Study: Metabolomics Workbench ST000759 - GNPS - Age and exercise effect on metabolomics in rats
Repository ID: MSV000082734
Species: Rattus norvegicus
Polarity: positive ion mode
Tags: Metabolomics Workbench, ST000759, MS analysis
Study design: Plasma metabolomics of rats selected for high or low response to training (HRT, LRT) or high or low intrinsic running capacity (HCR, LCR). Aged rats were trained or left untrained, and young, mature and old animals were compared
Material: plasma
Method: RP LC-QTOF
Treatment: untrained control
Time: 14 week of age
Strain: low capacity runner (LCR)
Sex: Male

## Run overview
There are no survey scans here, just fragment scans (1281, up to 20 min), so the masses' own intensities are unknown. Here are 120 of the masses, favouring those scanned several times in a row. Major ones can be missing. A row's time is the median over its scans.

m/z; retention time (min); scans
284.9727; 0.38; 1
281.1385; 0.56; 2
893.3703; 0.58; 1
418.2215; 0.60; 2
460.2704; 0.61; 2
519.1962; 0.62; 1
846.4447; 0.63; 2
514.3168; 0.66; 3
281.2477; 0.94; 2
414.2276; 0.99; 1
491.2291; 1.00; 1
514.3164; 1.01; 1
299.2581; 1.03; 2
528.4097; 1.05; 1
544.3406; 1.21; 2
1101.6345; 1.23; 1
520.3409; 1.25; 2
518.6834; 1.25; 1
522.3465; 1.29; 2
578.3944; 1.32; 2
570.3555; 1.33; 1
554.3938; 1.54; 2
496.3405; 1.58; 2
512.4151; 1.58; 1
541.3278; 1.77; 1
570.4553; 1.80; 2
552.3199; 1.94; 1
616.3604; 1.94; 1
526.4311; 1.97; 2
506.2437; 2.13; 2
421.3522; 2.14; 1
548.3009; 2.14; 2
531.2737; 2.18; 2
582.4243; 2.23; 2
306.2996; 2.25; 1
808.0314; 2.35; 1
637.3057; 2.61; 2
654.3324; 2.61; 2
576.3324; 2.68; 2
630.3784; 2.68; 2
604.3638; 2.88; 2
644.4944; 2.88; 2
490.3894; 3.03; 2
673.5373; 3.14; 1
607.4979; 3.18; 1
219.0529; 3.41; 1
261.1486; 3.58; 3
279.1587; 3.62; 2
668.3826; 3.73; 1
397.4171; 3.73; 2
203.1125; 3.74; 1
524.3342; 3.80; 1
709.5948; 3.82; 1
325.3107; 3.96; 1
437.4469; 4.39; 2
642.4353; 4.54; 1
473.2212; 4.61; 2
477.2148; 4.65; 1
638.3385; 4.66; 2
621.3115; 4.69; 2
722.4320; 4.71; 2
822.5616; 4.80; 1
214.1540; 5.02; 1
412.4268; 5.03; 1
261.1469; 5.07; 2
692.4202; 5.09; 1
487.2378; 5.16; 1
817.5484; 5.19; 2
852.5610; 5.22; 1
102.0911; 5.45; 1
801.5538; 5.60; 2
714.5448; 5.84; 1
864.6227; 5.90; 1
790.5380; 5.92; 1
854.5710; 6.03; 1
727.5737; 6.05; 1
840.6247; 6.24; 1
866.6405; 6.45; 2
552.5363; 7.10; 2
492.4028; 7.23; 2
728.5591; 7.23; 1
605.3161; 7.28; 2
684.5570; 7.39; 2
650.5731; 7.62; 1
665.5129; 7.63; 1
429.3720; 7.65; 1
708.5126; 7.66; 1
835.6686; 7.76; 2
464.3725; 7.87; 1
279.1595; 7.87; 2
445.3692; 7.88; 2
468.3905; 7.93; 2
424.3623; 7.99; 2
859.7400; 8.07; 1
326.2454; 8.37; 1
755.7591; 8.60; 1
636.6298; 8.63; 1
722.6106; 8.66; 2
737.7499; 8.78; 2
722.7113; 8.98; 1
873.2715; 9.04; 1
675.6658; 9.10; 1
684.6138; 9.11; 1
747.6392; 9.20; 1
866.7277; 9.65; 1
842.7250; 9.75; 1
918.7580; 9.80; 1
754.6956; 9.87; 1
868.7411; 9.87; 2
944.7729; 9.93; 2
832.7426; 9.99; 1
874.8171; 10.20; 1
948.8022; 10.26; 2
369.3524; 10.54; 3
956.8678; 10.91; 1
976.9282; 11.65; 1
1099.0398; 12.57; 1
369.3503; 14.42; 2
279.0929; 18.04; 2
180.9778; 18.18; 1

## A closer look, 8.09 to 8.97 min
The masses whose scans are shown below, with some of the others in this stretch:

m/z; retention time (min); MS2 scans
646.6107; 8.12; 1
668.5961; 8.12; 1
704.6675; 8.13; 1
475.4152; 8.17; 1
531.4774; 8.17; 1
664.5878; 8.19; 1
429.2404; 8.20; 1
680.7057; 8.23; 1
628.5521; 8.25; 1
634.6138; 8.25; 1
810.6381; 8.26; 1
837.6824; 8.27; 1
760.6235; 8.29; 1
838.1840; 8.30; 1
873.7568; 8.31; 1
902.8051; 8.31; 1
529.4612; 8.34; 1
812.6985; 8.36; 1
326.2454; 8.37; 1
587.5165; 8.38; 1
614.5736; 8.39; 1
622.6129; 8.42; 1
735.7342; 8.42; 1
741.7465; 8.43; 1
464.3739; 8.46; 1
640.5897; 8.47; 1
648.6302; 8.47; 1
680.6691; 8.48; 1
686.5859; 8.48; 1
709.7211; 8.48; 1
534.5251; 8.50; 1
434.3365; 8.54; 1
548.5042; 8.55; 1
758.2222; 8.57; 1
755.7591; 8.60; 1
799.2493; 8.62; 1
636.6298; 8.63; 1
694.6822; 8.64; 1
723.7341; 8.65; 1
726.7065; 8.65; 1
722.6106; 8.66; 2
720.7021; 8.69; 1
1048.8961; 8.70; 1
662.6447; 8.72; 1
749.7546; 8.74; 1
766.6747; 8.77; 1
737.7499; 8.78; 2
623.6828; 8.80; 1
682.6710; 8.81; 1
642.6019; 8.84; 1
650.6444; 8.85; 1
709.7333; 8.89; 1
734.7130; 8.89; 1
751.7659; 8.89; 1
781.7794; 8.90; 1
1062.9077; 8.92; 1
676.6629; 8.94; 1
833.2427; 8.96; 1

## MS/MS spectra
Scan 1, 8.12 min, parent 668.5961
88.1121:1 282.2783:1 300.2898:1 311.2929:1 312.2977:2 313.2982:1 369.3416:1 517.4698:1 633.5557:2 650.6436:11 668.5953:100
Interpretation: Composition C42H79NNaO3+; not identified further. This ion alone may not settle the call.

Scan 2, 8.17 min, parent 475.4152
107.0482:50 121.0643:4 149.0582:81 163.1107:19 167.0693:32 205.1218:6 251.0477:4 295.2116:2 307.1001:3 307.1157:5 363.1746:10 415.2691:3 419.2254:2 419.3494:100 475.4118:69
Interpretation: [M+H]+ of C31H54O3; a weak lead is octadecyl 3-(3-tert-butyl-4-hydroxyphenyl)propanoate, CCCCCCCCCCCCCCCCCCOC(=O)CCc1ccc(O)c(C(C)(C)C)c1 or something close to it. Estimated probability 0.58. Likely class: Fatty Acyls.
Annotated peaks:
  107.0482: C7H7O+
  163.1107: C11H15O+
  167.0693: C9H11O3+
  205.1218: C13H17O2+
  419.3494: C27H47O3+ (loss of C4H8)
  475.4118: C31H55O3+ (precursor)

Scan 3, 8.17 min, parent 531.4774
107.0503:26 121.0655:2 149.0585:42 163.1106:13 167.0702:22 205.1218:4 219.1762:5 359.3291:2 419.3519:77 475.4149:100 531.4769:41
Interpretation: Likely Irganox 1076, CCCCCCCCCCCCCCCCCCOC(=O)CCc1cc(C(C)(C)C)c(O)c(C(C)(C)C)c1 or a close isomer (C35H62O3, [M+H]+). Estimated probability 0.77. Likely class: Fatty Acyls.
Annotated peaks:
  107.0503: C7H7O+
  167.0702: C9H11O3+
  219.1762: C15H23O+
  419.3519: C27H47O3+
  475.4149: C31H55O3+ (loss of C4H8)
  531.4769: C35H63O3+ (precursor)

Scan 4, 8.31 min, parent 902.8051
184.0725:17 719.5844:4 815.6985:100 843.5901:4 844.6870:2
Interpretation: Tentatively the lipid SM 47:1;O2 (C52H105N2O6P, [M+NH4]+). Estimated probability 0.57.
Annotated peaks:
  815.6985: C47H96N2O6P+ (loss of C5H13N)

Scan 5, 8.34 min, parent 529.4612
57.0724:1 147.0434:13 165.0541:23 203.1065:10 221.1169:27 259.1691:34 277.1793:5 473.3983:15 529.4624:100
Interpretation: [M+H]+ of C35H60O3; a weak lead is CCCCCCCCCCCCCCCCCCOC(=O)C=Cc1cc(C(C)(C)C)c(O)c(C(C)(C)C)c1 or something close to it. Estimated probability 0.67.
Annotated peaks:
  147.0434: C9H7O2+
  165.0541: C9H9O3+
  203.1065: C13H15O2+
  221.1169: C13H17O3+
  259.1691: C17H23O2+
  277.1793: C17H25O3+
  473.3983: C31H53O3+ (loss of C4H8)
  529.4624: C35H61O3+ (precursor)

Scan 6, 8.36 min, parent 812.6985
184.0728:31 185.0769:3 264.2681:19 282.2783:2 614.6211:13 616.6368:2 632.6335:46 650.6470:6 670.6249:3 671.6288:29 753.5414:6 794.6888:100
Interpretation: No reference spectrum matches. No formula scored well. Losses from the precursor: H2O to 794.6888, C6H12O6 to 632.6335.

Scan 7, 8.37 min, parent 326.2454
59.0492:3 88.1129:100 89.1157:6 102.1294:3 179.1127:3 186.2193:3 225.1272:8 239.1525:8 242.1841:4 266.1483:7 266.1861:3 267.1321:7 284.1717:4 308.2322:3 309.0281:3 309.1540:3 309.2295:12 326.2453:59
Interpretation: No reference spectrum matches. Ranked ion formulas (unconfirmed): C17H32N3O3+ 0.31; C15H37NO4P+ 0.27. Fragments with one fitting formula: 88.1129 C5H14N+.

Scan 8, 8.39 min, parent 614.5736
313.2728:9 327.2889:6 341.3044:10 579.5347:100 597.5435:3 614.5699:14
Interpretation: Ion C37H76NO5+, likely [M+NH4]+ of C37H72O5; structure open. Estimated probability 0.87. Likely class: Glycerolipids.
Annotated peaks:
  313.2728: C19H37O3+
  327.2889: C20H39O3+
  341.3044: C21H41O3+
  579.5347: C37H71O4+ (loss of H2O + NH3)
  614.5699: C37H76NO5+ (precursor)

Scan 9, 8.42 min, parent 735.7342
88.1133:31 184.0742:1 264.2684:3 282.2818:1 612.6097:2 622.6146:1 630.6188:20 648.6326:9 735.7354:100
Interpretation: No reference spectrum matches. Ranked ion formulas (unconfirmed): C47H95N2O3+ 0.27. Fragments with one fitting formula: 88.1133 C5H14N+.

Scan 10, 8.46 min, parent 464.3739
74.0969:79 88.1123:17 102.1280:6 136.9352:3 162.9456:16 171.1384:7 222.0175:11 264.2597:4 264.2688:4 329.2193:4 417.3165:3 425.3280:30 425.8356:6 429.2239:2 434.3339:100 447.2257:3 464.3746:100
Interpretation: Best ion formula, uncertain: C28H50NO4+. A better scan would help confirm this.

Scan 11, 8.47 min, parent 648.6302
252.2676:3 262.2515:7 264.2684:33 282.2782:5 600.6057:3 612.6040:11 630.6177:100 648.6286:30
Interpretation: [M+H]+ of Cer 18:1;O2/24:1, C42H81NO3 (rule-based lipid annotation).
Annotated peaks:
  262.2515: C18H32N+
  264.2684: C18H34N+
  282.2782: C18H36NO+
  612.6040: C42H78NO+ (loss of 2 H2O)
  630.6177: C42H80NO2+ (loss of H2O)
  648.6286: C42H82NO3+ (precursor)

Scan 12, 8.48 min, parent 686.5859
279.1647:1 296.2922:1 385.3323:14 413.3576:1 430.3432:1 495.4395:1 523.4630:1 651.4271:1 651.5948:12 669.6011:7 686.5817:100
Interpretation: Elutes with scan 11, and together they fit one molecule, C42H81NO3, as [M+H]+ there and [M+K]+ here. So this ion is probably C42H81KNO3+.

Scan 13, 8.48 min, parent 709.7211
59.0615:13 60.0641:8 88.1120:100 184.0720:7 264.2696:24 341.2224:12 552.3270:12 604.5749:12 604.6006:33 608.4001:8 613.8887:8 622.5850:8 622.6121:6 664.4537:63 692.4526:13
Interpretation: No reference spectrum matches. No formula scored well. Fragments with one fitting formula: 88.1120 C5H14N+, 59.0615 C2H7N2+.

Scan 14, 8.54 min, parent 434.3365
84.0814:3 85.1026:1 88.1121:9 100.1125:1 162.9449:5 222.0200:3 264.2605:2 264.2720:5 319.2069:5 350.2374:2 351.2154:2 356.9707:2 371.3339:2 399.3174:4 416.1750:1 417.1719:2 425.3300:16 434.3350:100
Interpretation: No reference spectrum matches. No formula scored well. Fragments with one fitting formula: 100.1125 C6H14N+, 88.1121 C5H14N+, 84.0814 C5H10N+. Possible markers: 84.0814 (lysine or pipecolate immonium).

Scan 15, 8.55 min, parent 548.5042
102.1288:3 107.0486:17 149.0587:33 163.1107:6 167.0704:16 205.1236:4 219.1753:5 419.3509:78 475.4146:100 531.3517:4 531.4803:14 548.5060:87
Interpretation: Likely Irganox 1076, CCCCCCCCCCCCCCCCCCOC(=O)CCc1cc(C(C)(C)C)c(O)c(C(C)(C)C)c1 or a close isomer (C35H62O3, [M+NH4]+). Estimated probability 0.87. Likely class: Fatty Acyls.
Candidates for C35H62O3 [M+NH4]+, with the chance of each:
  0.39 Irganox 1076, CCCCCCCCCCCCCCCCCCOC(=O)CCc1cc(C(C)(C)C)c(O)c(C(C)(C)C)c1
  0.03 octadecyl 3-(2,3-ditert-butyl-4-hydroxyphenyl)propanoate, CCCCCCCCCCCCCCCCCCOC(=O)CCc1ccc(O)c(C(C)(C)C)c1C(C)(C)C
  0.58 something else
Annotated peaks:
  107.0486: C7H7O+
  149.0587: C9H9O2+
  163.1107: C11H15O+
  167.0704: C9H11O3+
  219.1753: C15H23O+
  419.3509: C27H47O3+
  475.4146: C31H55O3+ (loss of C4H11N)
  531.4803: C35H63O3+ (loss of NH3)
  548.5060: C35H66NO3+ (precursor)

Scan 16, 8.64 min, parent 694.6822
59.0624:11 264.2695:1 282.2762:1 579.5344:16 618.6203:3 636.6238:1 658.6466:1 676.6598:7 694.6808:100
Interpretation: Reads as inorganic or metal-containing ion. Estimated probability 0.80.

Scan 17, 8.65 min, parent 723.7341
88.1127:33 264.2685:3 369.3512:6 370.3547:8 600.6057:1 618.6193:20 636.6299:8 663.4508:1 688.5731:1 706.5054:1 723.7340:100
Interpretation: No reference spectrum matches. Ranked ion formulas (unconfirmed): C46H95N2O3+ 0.45. Fragments with one fitting formula: 88.1127 C5H14N+.

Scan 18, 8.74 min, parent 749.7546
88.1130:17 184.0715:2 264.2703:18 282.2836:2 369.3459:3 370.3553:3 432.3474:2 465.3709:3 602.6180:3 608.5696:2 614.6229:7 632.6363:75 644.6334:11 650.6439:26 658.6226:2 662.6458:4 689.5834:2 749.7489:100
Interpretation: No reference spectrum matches. Ranked ion formulas (unconfirmed): C48H97N2O3+ 0.11. Fragments with one fitting formula: 88.1130 C5H14N+.

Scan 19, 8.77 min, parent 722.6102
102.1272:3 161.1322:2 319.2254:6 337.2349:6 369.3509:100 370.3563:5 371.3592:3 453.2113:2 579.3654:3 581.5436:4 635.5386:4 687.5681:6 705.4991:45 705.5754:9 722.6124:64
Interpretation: Probably CE 20:4;O2, C47H76O4, as [M+NH4]+. Estimated probability 0.86.
Annotated peaks:
  319.2254: C20H31O3+
  369.3509: C27H45+
  635.5386: C43H71O3+ (loss of C4H9NO)
  687.5681: C47H75O3+ (loss of H2O + NH3)
  722.6124: C47H80NO4+ (precursor)

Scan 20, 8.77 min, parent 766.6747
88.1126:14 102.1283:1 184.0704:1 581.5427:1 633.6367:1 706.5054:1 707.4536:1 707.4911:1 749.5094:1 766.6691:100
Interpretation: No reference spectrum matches. No formula scored well. Fragments with one fitting formula: 102.1283 C6H16N+, 88.1126 C5H14N+.

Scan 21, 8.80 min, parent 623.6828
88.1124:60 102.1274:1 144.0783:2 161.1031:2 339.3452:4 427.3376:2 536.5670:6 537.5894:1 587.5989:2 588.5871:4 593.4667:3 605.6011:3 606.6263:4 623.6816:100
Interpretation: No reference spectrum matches. Ranked ion formulas (unconfirmed): C41H87N2O+ 0.11. Fragments with one fitting formula: 88.1124 C5H14N+.

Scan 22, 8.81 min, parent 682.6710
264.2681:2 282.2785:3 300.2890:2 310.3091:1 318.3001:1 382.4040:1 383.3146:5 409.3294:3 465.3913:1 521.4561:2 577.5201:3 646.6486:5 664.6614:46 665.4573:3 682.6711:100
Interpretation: Tentatively the lipid Cer 43:0;O3 (C43H87NO4, [M+H]+). Estimated probability 0.54.
Annotated peaks:
  282.2785: C18H36NO+
  300.2890: C18H38NO2+
  646.6486: C43H84NO2+ (loss of 2 H2O)
  664.6614: C43H86NO3+ (loss of H2O)
  682.6711: C43H88NO4+ (precursor)

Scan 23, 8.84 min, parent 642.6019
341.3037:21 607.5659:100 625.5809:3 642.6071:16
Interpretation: Best ion formula, uncertain: C39H80NO5+.
Annotated peaks:
  341.3037: C21H41O3+
  607.5659: C39H75O4+ (loss of H2O + NH3)
  642.6071: C39H80NO5+ (precursor)

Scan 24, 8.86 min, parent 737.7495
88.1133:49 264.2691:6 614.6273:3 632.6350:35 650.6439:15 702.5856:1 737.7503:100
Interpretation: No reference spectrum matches. Ranked ion formulas (unconfirmed): C47H97N2O3+ 0.39. Fragments with one fitting formula: 88.1133 C5H14N+.

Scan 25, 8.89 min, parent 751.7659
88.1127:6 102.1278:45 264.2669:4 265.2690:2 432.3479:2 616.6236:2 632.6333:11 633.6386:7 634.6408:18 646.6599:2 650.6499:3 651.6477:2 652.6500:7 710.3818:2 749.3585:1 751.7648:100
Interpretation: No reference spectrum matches. Ranked ion formulas (unconfirmed): C48H99N2O3+ 0.23. Fragments with one fitting formula: 102.1278 C6H16N+, 88.1127 C5H14N+.

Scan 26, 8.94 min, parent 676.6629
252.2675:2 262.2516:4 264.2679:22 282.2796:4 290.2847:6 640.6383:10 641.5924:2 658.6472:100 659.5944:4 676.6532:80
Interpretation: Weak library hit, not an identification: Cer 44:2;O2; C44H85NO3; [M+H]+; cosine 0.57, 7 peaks. Ranked ion formulas (unconfirmed): C44H86NO3+ 0.84. Assuming C44H86NO3+: peaks explained: 658.6472 C44H84NO2+, 640.6383 C44H82NO+, 290.2847 C20H36N+, 264.2679 C18H34N+.

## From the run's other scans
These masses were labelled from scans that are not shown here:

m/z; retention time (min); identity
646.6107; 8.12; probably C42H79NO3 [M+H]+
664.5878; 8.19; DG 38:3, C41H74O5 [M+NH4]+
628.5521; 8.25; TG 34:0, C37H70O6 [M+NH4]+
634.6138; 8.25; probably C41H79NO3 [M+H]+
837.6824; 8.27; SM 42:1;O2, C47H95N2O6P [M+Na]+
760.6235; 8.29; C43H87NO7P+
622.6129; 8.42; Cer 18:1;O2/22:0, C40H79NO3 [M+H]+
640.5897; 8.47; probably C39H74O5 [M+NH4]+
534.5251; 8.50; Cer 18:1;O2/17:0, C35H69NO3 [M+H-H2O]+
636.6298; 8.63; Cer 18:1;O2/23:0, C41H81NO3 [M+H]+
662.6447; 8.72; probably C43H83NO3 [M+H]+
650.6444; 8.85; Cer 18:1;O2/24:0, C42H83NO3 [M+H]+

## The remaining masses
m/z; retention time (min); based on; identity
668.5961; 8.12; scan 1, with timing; probably [M+Na]+ of the molecule that gives 646.6107 (C42H79NO3)
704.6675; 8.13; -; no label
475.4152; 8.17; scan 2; tentatively octadecyl 3-(3-tert-butyl-4-hydroxyphenyl)propanoate or an isomer, C31H54O3 [M+H]+, usually a lab contaminant
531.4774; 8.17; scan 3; likely Irganox 1076 or an isomer, C35H62O3 [M+H]+, usually a lab contaminant
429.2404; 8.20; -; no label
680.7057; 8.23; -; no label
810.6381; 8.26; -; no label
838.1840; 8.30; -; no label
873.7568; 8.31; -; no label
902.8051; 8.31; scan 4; tentatively SM 47:1;O2, C52H105N2O6P [M+NH4]+
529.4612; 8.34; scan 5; tentatively CCCCCCCCCCCCCCCCCCOC(=O)C=Cc1cc(C(C)(C)C)c(O)c(C(C)(C)C)c1 or an isomer, C35H60O3 [M+H]+, usually a lab contaminant
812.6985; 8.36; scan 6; no label
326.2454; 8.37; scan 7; no label
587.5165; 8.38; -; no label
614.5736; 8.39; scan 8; probably C37H72O5 [M+NH4]+
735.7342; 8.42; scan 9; no label
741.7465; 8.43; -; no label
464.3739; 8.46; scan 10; tentatively C28H50NO4+
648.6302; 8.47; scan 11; Cer 18:1;O2/24:1, C42H81NO3 [M+H]+
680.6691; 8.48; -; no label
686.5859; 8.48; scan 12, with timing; probably [M+K]+ of the molecule that gives 648.6302 (Cer 18:1;O2/24:1)
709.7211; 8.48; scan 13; no label
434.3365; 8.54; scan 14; no label
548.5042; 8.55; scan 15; likely Irganox 1076 or an isomer, C35H62O3 [M+NH4]+, usually a lab contaminant
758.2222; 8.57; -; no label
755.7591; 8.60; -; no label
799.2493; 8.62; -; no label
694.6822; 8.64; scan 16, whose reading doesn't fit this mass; no label
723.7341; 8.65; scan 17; no label
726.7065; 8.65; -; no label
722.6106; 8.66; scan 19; likely CE 20:4;O2, C47H76O4 [M+NH4]+
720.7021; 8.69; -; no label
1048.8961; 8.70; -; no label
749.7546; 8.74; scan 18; no label
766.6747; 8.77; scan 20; no label
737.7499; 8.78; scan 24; no label
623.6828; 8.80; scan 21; no label
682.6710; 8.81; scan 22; tentatively Cer 43:0;O3, C43H87NO4 [M+H]+
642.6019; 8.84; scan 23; tentatively C39H80NO5+
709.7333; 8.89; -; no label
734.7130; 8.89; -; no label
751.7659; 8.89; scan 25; no label
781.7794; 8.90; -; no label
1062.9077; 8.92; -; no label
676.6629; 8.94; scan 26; no label
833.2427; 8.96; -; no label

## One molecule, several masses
- At 8.12 min, 2 masses probably come from one molecule, C42H79NO3: 646.6107 [M+H]+ and 668.5961 [M+Na]+.
- At 8.47 min, 2 masses probably come from one molecule, Cer 18:1;O2/24:1 (C42H81NO3): 648.6302 [M+H]+ and 686.5859 [M+K]+.